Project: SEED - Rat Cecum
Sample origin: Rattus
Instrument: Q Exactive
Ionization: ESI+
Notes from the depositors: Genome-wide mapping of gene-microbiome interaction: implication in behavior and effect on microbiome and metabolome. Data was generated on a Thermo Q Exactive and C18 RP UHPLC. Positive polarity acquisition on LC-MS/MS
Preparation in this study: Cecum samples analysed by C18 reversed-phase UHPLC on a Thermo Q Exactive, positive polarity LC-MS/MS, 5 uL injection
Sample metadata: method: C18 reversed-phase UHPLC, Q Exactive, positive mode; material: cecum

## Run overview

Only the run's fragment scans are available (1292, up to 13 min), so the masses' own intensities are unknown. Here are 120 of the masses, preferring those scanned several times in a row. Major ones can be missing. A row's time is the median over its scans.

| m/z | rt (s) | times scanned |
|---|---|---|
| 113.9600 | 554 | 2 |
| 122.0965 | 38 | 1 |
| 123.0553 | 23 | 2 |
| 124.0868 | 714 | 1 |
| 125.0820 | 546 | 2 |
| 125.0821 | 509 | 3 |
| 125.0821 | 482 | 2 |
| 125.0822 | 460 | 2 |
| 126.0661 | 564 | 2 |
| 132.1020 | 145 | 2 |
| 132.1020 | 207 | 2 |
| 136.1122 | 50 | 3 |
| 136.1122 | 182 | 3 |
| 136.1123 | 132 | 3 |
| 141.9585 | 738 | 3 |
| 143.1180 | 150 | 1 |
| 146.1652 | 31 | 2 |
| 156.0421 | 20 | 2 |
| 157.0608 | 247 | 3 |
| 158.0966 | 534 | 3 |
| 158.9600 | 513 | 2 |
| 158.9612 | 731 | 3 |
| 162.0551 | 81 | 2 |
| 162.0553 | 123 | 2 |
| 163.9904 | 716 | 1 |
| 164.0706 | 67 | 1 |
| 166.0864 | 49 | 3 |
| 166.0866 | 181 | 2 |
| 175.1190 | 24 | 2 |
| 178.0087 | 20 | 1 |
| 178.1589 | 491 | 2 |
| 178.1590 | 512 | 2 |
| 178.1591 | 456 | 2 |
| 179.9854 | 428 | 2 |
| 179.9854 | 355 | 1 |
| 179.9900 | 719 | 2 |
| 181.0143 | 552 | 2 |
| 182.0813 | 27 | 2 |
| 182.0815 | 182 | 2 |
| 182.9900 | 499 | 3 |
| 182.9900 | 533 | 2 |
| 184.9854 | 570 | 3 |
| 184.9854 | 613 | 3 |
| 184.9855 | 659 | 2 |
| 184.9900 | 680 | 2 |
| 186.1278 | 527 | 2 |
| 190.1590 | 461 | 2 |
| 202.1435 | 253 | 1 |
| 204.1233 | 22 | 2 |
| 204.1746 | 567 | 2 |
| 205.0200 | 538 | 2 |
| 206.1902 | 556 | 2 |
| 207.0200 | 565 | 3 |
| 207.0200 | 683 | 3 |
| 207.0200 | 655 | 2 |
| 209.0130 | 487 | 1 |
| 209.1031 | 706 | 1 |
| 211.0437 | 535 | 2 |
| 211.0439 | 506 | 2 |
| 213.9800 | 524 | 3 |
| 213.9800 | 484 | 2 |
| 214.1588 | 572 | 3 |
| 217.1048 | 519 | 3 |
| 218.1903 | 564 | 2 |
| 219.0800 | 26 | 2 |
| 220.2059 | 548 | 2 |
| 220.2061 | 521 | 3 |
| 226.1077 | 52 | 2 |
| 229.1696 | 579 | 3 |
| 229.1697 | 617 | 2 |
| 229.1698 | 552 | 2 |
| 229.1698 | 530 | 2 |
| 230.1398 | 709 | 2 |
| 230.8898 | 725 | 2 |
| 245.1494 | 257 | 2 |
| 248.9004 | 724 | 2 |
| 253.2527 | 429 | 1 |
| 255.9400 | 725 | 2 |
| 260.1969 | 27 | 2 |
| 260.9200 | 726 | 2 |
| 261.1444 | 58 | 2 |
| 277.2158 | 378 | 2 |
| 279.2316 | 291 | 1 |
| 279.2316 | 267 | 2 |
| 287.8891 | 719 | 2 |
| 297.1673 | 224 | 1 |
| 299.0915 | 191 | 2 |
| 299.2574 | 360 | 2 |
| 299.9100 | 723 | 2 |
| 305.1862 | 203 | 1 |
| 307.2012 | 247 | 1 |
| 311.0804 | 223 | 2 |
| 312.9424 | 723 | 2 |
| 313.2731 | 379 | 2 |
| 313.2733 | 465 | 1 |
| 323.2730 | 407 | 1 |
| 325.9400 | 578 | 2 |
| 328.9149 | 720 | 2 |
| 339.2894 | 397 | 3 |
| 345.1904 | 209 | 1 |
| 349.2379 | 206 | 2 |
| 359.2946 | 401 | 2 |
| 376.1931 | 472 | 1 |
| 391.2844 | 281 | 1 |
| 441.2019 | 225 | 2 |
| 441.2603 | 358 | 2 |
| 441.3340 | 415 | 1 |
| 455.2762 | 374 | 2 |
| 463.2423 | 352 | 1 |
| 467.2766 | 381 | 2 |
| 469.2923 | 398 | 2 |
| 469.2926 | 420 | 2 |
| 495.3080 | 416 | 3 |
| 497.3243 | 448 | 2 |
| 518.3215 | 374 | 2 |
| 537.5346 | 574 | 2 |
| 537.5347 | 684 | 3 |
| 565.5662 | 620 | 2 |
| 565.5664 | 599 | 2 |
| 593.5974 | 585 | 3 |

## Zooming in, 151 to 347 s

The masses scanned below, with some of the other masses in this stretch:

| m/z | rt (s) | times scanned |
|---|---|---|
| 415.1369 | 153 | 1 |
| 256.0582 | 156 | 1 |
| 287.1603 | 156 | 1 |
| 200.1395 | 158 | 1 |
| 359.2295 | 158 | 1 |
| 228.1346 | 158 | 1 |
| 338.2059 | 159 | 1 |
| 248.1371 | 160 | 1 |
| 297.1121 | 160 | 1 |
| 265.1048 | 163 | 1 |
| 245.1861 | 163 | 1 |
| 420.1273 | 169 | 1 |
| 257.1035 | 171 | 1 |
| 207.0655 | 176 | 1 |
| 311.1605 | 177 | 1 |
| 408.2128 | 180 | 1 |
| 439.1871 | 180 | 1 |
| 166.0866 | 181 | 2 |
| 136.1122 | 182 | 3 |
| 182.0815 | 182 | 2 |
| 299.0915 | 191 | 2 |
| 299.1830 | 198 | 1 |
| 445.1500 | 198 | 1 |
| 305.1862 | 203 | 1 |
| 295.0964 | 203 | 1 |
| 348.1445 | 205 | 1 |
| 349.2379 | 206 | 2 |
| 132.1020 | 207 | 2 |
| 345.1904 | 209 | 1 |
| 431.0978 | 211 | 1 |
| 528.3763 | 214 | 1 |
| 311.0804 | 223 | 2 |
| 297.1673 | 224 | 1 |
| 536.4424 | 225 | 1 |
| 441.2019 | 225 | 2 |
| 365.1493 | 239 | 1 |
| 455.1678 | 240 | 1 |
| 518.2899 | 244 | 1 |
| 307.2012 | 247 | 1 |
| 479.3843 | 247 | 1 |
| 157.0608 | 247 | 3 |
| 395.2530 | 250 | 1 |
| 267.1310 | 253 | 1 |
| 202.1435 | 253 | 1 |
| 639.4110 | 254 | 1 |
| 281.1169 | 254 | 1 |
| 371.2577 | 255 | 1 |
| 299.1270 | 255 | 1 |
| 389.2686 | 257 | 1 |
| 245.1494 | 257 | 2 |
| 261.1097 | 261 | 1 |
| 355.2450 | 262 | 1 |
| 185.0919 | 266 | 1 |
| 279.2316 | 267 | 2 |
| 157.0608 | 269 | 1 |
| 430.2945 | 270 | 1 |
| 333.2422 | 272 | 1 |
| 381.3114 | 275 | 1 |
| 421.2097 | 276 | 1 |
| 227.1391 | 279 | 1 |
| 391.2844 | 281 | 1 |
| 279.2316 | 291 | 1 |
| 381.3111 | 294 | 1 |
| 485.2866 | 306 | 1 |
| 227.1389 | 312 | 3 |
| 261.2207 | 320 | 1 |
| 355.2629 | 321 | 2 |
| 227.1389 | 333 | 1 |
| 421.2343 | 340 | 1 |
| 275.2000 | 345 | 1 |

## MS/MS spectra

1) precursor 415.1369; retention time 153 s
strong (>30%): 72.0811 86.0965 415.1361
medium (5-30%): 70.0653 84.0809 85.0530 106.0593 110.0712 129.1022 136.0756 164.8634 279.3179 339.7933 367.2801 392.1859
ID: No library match. No confident formula. Fragments with one fitting formula: 136.0756 C8H10NO+, 129.1022 C6H13N2O+, 110.0712 C5H8N3+, 86.0965 C5H12N+, 84.0809 C5H10N+, 72.0811 C4H10N+, 70.0653 C4H8N+. Commonly read as 136.0756 (tyrosine immonium), 110.0712 (histidine immonium), 86.0965 (leucine or isoleucine immonium), though other structures fit.

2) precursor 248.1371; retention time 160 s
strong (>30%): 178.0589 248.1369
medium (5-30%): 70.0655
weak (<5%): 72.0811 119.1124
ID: Likely formula C11H19N3O2 ([M+Na]+, ion C11H19N3NaO2+). This ion alone may not settle the call. Estimated probability 0.88.
Fragment ions: m/z 248.1369 C11H19N3NaO2+ (precursor) | m/z 178.0589 C6H9N3NaO2+ | m/z 72.0811 C4H10N+ | m/z 70.0655 C4H8N+

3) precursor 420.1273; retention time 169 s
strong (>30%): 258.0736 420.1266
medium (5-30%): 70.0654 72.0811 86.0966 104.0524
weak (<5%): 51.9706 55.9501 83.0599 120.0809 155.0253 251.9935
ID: Best ion formula, uncertain: C18H23NNaO9+. This ion alone may not settle the call. Estimated probability 0.70.
Fragment ions: m/z 420.1266 C18H23NNaO9+ (precursor) | m/z 258.0736 C12H13NNaO4+ | m/z 120.0809 C8H10N+ | m/z 86.0966 C5H12N+ | m/z 72.0811 C4H10N+ | m/z 70.0654 C4H8N+

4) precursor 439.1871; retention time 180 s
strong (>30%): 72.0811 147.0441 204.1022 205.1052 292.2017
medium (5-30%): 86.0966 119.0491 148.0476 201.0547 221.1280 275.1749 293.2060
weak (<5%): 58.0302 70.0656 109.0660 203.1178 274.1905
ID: Likely formula C24H26N2O6 ([M+H]+, ion C24H27N2O6+). This scan alone may not settle the call. Estimated probability 0.73.
Fragment ions: m/z 275.1749 C16H23N2O2+ | m/z 221.1280 C12H17N2O2+ | m/z 204.1022 C12H14NO2+ | m/z 203.1178 C12H15N2O+ | m/z 201.0547 C12H9O3+ | m/z 147.0441 C9H7O2+ | m/z 119.0491 C8H7O+ | m/z 86.0966 C5H12N+ | m/z 72.0811 C4H10N+ | m/z 70.0656 C4H8N+

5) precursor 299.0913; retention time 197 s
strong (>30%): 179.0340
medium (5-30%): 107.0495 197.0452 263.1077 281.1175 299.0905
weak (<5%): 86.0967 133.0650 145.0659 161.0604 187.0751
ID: Ion formula C17H15O5+; adduct and structure open. Estimated probability 0.99.
Fragment ions: m/z 299.0905 C17H15O5+ (precursor) | m/z 197.0452 C9H9O5+ | m/z 187.0751 C12H11O2+ | m/z 179.0340 C9H7O4+ | m/z 107.0495 C7H7O+

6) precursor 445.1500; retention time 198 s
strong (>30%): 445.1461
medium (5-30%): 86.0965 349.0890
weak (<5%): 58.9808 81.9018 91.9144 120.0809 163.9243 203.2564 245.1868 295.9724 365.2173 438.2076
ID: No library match. No confident formula. Fragments with one fitting formula: 120.0809 C8H10N+, 86.0965 C5H12N+. Commonly read as 120.0809 (phenylalanine immonium), 86.0965 (leucine or isoleucine immonium), though other structures fit.

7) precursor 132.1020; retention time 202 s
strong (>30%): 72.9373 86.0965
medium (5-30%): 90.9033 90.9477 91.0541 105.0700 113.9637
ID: Likely formula C6H13NO2 ([M+H]+, ion C6H14NO2+). Estimated probability 0.95. Class: Carboxylic acids and derivatives.
Candidates for C6H13NO2 [M+H]+, with the chance of each: Leucine, CC(C)CC(N)C(=O)O (0.48) | Isoleucine, CCC(C)C(N)C(=O)O (0.06) | other (0.46)
Fragment ions: m/z 86.0965 C5H12N+

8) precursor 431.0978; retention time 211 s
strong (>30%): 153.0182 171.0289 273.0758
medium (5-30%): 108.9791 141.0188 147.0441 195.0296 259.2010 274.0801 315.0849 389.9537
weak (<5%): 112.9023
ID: Best ion formula, uncertain: C21H19O10+. Estimated probability 0.83.
Fragment ions: m/z 273.0758 C15H13O5+ | m/z 195.0296 C9H7O5+ | m/z 171.0289 C7H7O5+ | m/z 153.0182 C7H5O4+ | m/z 147.0441 C9H7O2+ | m/z 141.0188 C6H5O4+

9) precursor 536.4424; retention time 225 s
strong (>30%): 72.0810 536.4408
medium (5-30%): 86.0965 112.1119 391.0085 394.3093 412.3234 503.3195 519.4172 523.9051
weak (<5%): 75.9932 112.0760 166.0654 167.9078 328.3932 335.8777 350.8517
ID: Likely formula C31H57N3O4 ([M+H]+, ion C31H58N3O4+). Estimated probability 0.86. Class: Steroids and steroid derivatives.
Candidates for C31H57N3O4 [M+H]+, with the chance of each: CC(CCC(=O)NCCCNCCCCN)C1CCC2C3C(O)C(O)C4CC(O)CCC4(C)C3CCC12C (in silico) (0.10) | CC(CCC(=O)NCCCNCCCCN)C1C(O)CC2C3C(O)CC4CC(O)CCC4(C)C3CCC21C (in silico) (0.05) | other (0.85)
Fragment ions: m/z 536.4408 C31H58N3O4+ (precursor) | m/z 519.4172 C31H55N2O4+ | m/z 394.3093 C24H42O4+• | m/z 166.0654 C12H8N+ | m/z 112.1119 C7H14N+ | m/z 112.0760 C6H10NO+ | m/z 86.0965 C5H12N+ | m/z 72.0810 C4H10N+

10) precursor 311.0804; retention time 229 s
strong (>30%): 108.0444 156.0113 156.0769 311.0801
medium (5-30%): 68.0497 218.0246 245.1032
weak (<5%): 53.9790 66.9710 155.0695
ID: [M+H]+ of Sulfadimethoxine (C12H14N4O4S); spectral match. COc1cc(NS(=O)(=O)c2ccc(N)cc2)nc(OC)n1. Belongs to Benzenoids > Benzene and substituted derivatives.
Fragment ions: m/z 311.0801 C12H15N4O4S+ (precursor) | m/z 245.1032 C12H13N4O2+ | m/z 156.0769 C6H10N3O2+ from *Nc1cc(OC)nc(OC)n1 | m/z 156.0113 C6H6NO2S+ from *S(=O)(=O)c1ccc(N)cc1 | m/z 108.0444 C6H6NO+

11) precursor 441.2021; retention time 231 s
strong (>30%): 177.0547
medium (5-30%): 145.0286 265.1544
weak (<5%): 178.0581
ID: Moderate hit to Diferuloyl putrescine, COc1cc(C=CC(=O)NCCCCNC(=O)C=Cc2ccc(O)c(OC)c2)ccc1O; C24H28N2O6 as [M+H]+. The formula is firmer than the structure. Belongs to Benzenoids > Phenols.
Fragment ions: m/z 265.1544 C14H21N2O3+ | m/z 177.0547 C10H9O3+ | m/z 145.0286 C9H5O2+

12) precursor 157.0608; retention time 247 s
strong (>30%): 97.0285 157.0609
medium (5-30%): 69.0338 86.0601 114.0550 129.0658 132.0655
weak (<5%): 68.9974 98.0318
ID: Ion formula C6H9N2O3+; adduct and structure open. Estimated probability 1.00. Class: Diazines. Possibly formed in the source.
Fragment ions: m/z 157.0609 C6H9N2O3+ (precursor) | m/z 129.0658 C5H9N2O2+ | m/z 114.0550 C5H8NO2+ | m/z 97.0285 C5H5O2+ | m/z 86.0601 C4H8NO+ | m/z 69.0338 C4H5O+ | m/z 68.9974 C3HO2+

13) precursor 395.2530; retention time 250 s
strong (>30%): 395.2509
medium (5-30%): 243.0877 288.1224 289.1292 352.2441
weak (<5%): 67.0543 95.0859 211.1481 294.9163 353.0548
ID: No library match. No confident formula. Fragments with one fitting formula: 95.0859 C7H11+, 67.0543 C5H7+.

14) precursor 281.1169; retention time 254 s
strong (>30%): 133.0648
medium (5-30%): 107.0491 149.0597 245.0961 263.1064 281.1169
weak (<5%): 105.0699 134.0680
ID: Ion formula C18H17O3+; adduct and structure open. Estimated probability 0.98. Class: Furanoid lignans.
Fragment ions: m/z 281.1169 C18H17O3+ (precursor) | m/z 263.1064 C18H15O2+ | m/z 245.0961 C18H13O+ | m/z 149.0597 C9H9O2+ | m/z 133.0648 C9H9O+ | m/z 107.0491 C7H7O+

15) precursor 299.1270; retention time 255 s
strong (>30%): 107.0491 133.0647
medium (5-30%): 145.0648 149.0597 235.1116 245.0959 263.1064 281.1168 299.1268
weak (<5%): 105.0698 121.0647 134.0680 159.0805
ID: [M+H]+, C18H18O4, O=C1OCC(Cc2cccc(O)c2)C1Cc1cccc(O)c1, Enterolactone [level 2]. Class: Lignans, neolignans and related compounds / Furanoid lignans.
Fragment ions: m/z 299.1268 C18H19O4+ (precursor) | m/z 281.1168 C18H17O3+ | m/z 263.1064 C18H15O2+ | m/z 245.0959 C18H13O+ | m/z 235.1116 C17H15O+ | m/z 159.0805 C11H11O+ | m/z 149.0597 C9H9O2+ | m/z 145.0648 C10H9O+ | m/z 133.0647 C9H9O+ | m/z 121.0647 C8H9O+ | m/z 107.0491 C7H7O+ from *Cc1cccc(O)c1 | m/z 105.0698 C8H9+

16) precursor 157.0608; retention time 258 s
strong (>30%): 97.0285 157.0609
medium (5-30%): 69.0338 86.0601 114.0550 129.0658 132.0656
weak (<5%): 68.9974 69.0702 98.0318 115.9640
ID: Ion formula C6H9N2O3+; adduct and structure open. Estimated probability 1.00. Class: Diazines. Possibly formed in the source.
Fragment ions: m/z 157.0609 C6H9N2O3+ (precursor) | m/z 129.0658 C5H9N2O2+ | m/z 114.0550 C5H8NO2+ | m/z 97.0285 C5H5O2+ | m/z 86.0601 C4H8NO+ | m/z 69.0338 C4H5O+ | m/z 68.9974 C3HO2+

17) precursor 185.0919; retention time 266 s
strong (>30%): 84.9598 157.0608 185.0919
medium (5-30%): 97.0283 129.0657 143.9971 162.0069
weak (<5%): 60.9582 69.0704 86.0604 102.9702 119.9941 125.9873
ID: Best ion formula, uncertain: C8H13N2O3+. The call may need more than this one scan. Estimated probability 0.75.
Candidates for C8H12N2O3 [M+H]+, with the chance of each: barbital, CCC1(CC)C(=O)NC(=O)NC1=O (0.27) | 1,5-diethyl-1,3-diazinane-2,4,6-trione, CCC1C(=O)NC(=O)N(CC)C1=O (0.03) | other (0.70)
Fragment ions: m/z 185.0919 C8H13N2O3+ (precursor) | m/z 157.0608 C6H9N2O3+ | m/z 129.0657 C5H9N2O2+ | m/z 97.0283 C5H5O2+ | m/z 86.0604 C4H8NO+ | m/z 69.0704 C5H9+

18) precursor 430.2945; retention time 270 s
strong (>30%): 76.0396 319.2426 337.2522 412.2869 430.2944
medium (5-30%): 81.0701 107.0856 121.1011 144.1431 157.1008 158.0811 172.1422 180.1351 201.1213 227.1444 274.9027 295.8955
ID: Ion formula C26H40NO4+; adduct and structure open. Estimated probability 1.00. Class: Steroids and steroid derivatives.
Fragment ions: m/z 430.2944 C26H40NO4+ (precursor) | m/z 337.2522 C24H33O+ | m/z 319.2426 C24H31+ | m/z 158.0811 C7H12NO3+ | m/z 157.1008 C12H13+ | m/z 121.1011 C9H13+ | m/z 107.0856 C8H11+ | m/z 81.0701 C6H9+ | m/z 76.0396 C2H6NO2+

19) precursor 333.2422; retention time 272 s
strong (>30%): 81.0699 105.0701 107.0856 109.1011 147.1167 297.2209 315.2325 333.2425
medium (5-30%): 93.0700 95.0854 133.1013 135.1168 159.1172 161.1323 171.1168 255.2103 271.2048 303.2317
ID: Likely formula C21H32O3 ([M+H]+, ion C21H33O3+). Estimated probability 0.82.
Candidates for C21H32O3 [M+H]+, with the chance of each: Alfaxalone, CC(=O)C1CCC2C3CCC4CC(O)CCC4(C)C3C(=O)CC12C (0.24) | CC(=O)C1CCC2C3CCC4CCC(O)CC4(C)C3C(=O)CC12C (0.06) | CC(=O)C1CCC2C3CCC4CCCC(O)C4(C)C3C(=O)CC12C (0.05) | CC(=O)C1CCC2C3CCC4CC(O)C(=O)CC4(C)C3CCC12C (0.05) | CC(=O)C1CCC2(C)C(CCC3C4CCC(=O)OC4(C)CCC32)C1 (in silico) (0.03) | other (0.57)
Fragment ions: m/z 333.2425 C21H33O3+ (precursor) | m/z 315.2325 C21H31O2+ | m/z 303.2317 C20H31O2+ | m/z 297.2209 C21H29O+ | m/z 271.2048 C19H27O+ | m/z 255.2103 C19H27+ | m/z 171.1168 C13H15+ | m/z 161.1323 C12H17+ | m/z 159.1172 C12H15+ | m/z 147.1167 C11H15+ | m/z 135.1168 C10H15+ | m/z 133.1013 C10H13+ | m/z 109.1011 C8H13+ | m/z 107.0856 C8H11+ | m/z 105.0701 C8H9+ | m/z 95.0854 C7H11+ | m/z 93.0700 C7H9+ | m/z 81.0699 C6H9+

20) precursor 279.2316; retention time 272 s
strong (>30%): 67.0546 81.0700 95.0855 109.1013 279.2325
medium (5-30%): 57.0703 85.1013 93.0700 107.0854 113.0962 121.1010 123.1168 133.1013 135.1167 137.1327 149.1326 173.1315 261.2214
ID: Ion formula C18H31O2+; adduct and structure open. Estimated probability 1.00. Class: Fatty Acyls.
Fragment ions: m/z 279.2325 C18H31O2+ (precursor) | m/z 261.2214 C18H29O+ | m/z 149.1326 C11H17+ | m/z 137.1327 C10H17+ | m/z 135.1167 C10H15+ | m/z 133.1013 C10H13+ | m/z 123.1168 C9H15+ | m/z 121.1010 C9H13+ | m/z 113.0962 C7H13O+ | m/z 109.1013 C8H13+ | m/z 107.0854 C8H11+ | m/z 95.0855 C7H11+ | m/z 93.0700 C7H9+ | m/z 85.1013 C6H13+ | m/z 81.0700 C6H9+ | m/z 67.0546 C5H7+ | m/z 57.0703 C4H9+

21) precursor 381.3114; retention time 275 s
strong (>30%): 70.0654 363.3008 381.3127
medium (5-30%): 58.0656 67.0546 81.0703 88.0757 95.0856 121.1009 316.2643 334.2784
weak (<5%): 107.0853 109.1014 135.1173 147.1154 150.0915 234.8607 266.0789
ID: Likely formula C22H40N2O3 ([M+H]+, ion C22H41N2O3+). Estimated probability 0.81.
Fragment ions: m/z 381.3127 C22H41N2O3+ (precursor) | m/z 363.3008 C22H39N2O2+ | m/z 316.2643 C21H34NO+ | m/z 150.0915 C9H12NO+ | m/z 135.1173 C10H15+ | m/z 121.1009 C9H13+ | m/z 109.1014 C8H13+ | m/z 107.0853 C8H11+ | m/z 95.0856 C7H11+ | m/z 88.0757 C4H10NO+ | m/z 81.0703 C6H9+ | m/z 70.0654 C4H8N+ | m/z 67.0546 C5H7+ | m/z 58.0656 C3H8N+

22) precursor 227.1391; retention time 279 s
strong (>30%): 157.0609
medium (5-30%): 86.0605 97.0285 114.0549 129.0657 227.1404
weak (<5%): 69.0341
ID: Likely formula C11H18N2O3 ([M+H]+, ion C11H19N2O3+). Estimated probability 0.98. Class: Azolidines.
Fragment ions: m/z 227.1404 C11H19N2O3+ (precursor) | m/z 157.0609 C6H9N2O3+ | m/z 129.0657 C5H9N2O2+ | m/z 114.0549 C5H8NO2+ | m/z 97.0285 C5H5O2+ | m/z 86.0605 C4H8NO+ | m/z 69.0341 C4H5O+

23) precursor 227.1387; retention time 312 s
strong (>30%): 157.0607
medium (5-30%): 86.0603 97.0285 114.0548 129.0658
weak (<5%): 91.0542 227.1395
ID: Likely formula C11H18N2O3 ([M+H]+, ion C11H19N2O3+). Estimated probability 1.00. Class: Azolidines.
Fragment ions: m/z 227.1395 C11H19N2O3+ (precursor) | m/z 157.0607 C6H9N2O3+ | m/z 129.0658 C5H9N2O2+ | m/z 114.0548 C5H8NO2+ | m/z 97.0285 C5H5O2+ | m/z 86.0603 C4H8NO+

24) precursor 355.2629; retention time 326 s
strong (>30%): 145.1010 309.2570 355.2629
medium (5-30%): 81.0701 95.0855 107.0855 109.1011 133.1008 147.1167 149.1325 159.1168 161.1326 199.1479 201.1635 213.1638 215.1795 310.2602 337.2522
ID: Ion formula C24H35O2+; adduct and structure open. Estimated probability 1.00. Class: Steroids and steroid derivatives.
Fragment ions: m/z 355.2629 C24H35O2+ (precursor) | m/z 337.2522 C24H33O+ | m/z 309.2570 C23H33+ | m/z 215.1795 C16H23+ | m/z 213.1638 C16H21+ | m/z 201.1635 C15H21+ | m/z 199.1479 C15H19+ | m/z 161.1326 C12H17+ | m/z 159.1168 C12H15+ | m/z 149.1325 C11H17+ | m/z 147.1167 C11H15+ | m/z 145.1010 C11H13+ | m/z 133.1008 C10H13+ | m/z 109.1011 C8H13+ | m/z 107.0855 C8H11+ | m/z 95.0855 C7H11+ | m/z 81.0701 C6H9+

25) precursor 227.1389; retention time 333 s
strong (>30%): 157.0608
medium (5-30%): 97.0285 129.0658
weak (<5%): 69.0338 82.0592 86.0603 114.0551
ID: Likely formula C11H18N2O3 ([M+H]+, ion C11H19N2O3+). Estimated probability 1.00. Class: Azolidines.
Fragment ions: m/z 157.0608 C6H9N2O3+ | m/z 129.0658 C5H9N2O2+ | m/z 114.0551 C5H8NO2+ | m/z 97.0285 C5H5O2+ | m/z 86.0603 C4H8NO+

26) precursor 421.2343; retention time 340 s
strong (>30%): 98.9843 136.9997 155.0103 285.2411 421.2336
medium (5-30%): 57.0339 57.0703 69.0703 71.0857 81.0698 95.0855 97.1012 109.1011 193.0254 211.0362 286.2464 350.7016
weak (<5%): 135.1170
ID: Probably LPG 14:0, C20H41O9P, as [M+H-2H2O]+. Estimated probability 0.74.
Fragment ions: m/z 421.2336 C20H38O7P+ (precursor) | m/z 211.0362 C6H12O6P+ | m/z 193.0254 C6H10O5P+ | m/z 155.0103 C3H8O5P+ | m/z 136.9997 C3H6O4P+ | m/z 135.1170 C10H15+ | m/z 109.1011 C8H13+ | m/z 98.9843 H4O4P+ | m/z 97.1012 C7H13+ | m/z 95.0855 C7H11+ | m/z 81.0698 C6H9+ | m/z 71.0857 C5H11+ | m/z 69.0703 C5H9+ | m/z 57.0703 C4H9+ | m/z 57.0339 C3H5O+

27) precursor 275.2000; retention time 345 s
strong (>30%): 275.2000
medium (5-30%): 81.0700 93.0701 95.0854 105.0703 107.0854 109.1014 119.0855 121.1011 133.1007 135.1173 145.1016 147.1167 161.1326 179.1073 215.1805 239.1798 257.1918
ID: Ion formula C18H27O2+; adduct and structure open. Estimated probability 1.00. Class: Fatty Acyls.
Fragment ions: m/z 275.2000 C18H27O2+ (precursor) | m/z 239.1798 C18H23+ | m/z 179.1073 C11H15O2+ | m/z 161.1326 C12H17+ | m/z 147.1167 C11H15+ | m/z 145.1016 C11H13+ | m/z 135.1173 C10H15+ | m/z 133.1007 C10H13+ | m/z 121.1011 C9H13+ | m/z 119.0855 C9H11+ | m/z 109.1014 C8H13+ | m/z 107.0854 C8H11+ | m/z 105.0703 C8H9+ | m/z 95.0854 C7H11+ | m/z 93.0701 C7H9+ | m/z 81.0700 C6H9+

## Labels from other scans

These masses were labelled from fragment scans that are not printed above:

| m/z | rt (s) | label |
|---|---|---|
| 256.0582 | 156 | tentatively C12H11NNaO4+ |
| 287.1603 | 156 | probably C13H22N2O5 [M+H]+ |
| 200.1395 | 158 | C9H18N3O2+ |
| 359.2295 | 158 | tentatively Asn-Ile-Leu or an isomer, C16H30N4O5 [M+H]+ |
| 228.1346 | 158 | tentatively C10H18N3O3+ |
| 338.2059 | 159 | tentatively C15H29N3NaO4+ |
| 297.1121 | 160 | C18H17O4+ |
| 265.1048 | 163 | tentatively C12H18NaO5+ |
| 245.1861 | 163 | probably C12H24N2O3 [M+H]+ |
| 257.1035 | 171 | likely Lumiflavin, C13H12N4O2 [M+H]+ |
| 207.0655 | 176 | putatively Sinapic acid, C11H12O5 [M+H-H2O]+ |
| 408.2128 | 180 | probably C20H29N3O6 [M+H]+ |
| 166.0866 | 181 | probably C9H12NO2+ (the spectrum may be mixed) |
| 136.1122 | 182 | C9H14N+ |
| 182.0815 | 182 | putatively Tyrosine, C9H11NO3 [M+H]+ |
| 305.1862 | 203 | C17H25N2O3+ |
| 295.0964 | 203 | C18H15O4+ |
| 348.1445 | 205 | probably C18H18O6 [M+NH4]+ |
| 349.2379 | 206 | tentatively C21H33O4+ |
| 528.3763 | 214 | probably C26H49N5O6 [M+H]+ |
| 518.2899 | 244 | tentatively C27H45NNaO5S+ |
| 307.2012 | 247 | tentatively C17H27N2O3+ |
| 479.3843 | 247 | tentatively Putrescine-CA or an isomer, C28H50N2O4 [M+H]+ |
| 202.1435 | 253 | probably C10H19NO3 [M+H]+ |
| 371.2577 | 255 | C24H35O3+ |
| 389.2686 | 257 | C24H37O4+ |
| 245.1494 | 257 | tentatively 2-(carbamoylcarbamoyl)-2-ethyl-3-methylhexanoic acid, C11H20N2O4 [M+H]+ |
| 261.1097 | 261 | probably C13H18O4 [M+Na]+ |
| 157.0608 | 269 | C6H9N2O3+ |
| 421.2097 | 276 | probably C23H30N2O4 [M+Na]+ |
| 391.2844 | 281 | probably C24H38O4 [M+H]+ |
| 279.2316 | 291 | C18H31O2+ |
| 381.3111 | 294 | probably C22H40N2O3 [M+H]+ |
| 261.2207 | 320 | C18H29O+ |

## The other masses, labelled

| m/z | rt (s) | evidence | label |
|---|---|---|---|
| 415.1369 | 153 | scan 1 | unknown |
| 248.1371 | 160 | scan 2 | probably C11H19N3O2 [M+Na]+ |
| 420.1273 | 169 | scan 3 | tentatively C18H23NNaO9+ |
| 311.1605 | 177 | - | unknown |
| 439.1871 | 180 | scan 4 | probably C24H26N2O6 [M+H]+ |
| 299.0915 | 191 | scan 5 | C17H15O5+ |
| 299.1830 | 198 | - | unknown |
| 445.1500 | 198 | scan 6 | unknown |
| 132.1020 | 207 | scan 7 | probably C6H13NO2 [M+H]+ |
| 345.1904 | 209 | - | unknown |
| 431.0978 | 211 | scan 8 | tentatively C21H19O10+ |
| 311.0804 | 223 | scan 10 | putatively Sulfadimethoxine, C12H14N4O4S [M+H]+, often an added standard |
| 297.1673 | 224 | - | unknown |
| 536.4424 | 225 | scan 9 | probably C31H57N3O4 [M+H]+ |
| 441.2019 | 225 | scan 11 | tentatively Diferuloyl putrescine or an isomer, C24H28N2O6 [M+H]+ |
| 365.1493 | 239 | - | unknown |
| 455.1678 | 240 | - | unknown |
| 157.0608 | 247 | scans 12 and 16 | C6H9N2O3+ |
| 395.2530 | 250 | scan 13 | unknown |
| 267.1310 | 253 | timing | probably [M+Na]+ of the molecule that gives 245.1494 (C11H20N2O4) |
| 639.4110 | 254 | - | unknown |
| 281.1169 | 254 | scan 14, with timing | probably [M+H-H2O]+ of the molecule that gives 299.1270 (putatively Enterolactone) |
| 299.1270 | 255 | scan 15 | putatively Enterolactone, C18H18O4 [M+H]+ |
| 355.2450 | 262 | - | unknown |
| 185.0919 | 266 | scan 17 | tentatively C8H13N2O3+ |
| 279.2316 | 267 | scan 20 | C18H31O2+ |
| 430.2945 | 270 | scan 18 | C26H40NO4+ |
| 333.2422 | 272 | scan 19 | probably C21H32O3 [M+H]+ |
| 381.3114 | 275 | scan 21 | probably C22H40N2O3 [M+H]+ |
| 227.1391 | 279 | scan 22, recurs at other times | probably C11H18N2O3 [M+H]+ (perhaps background, or a peak's tail) |
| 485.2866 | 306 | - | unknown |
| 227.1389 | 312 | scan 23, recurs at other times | probably C11H18N2O3 [M+H]+ (perhaps background, or a peak's tail) |
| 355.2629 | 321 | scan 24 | C24H35O2+ |
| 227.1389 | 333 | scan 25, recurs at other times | probably C11H18N2O3 [M+H]+ (perhaps background, or a peak's tail) |
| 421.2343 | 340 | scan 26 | likely LPG 14:0, C20H41O9P [M+H-2H2O]+ |
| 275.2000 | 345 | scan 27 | C18H27O2+ |

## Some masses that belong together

- At 255 s, 2 masses probably come from one molecule, putatively Enterolactone (C18H18O4): 299.1270 [M+H]+ and 281.1169 [M+H-H2O]+.
- At 257 s, 2 masses probably come from one molecule, tentatively 2-(carbamoylcarbamoyl)-2-ethyl-3-methylhexanoic acid (C11H20N2O4): 245.1494 [M+H]+ and 267.1310 [M+Na]+.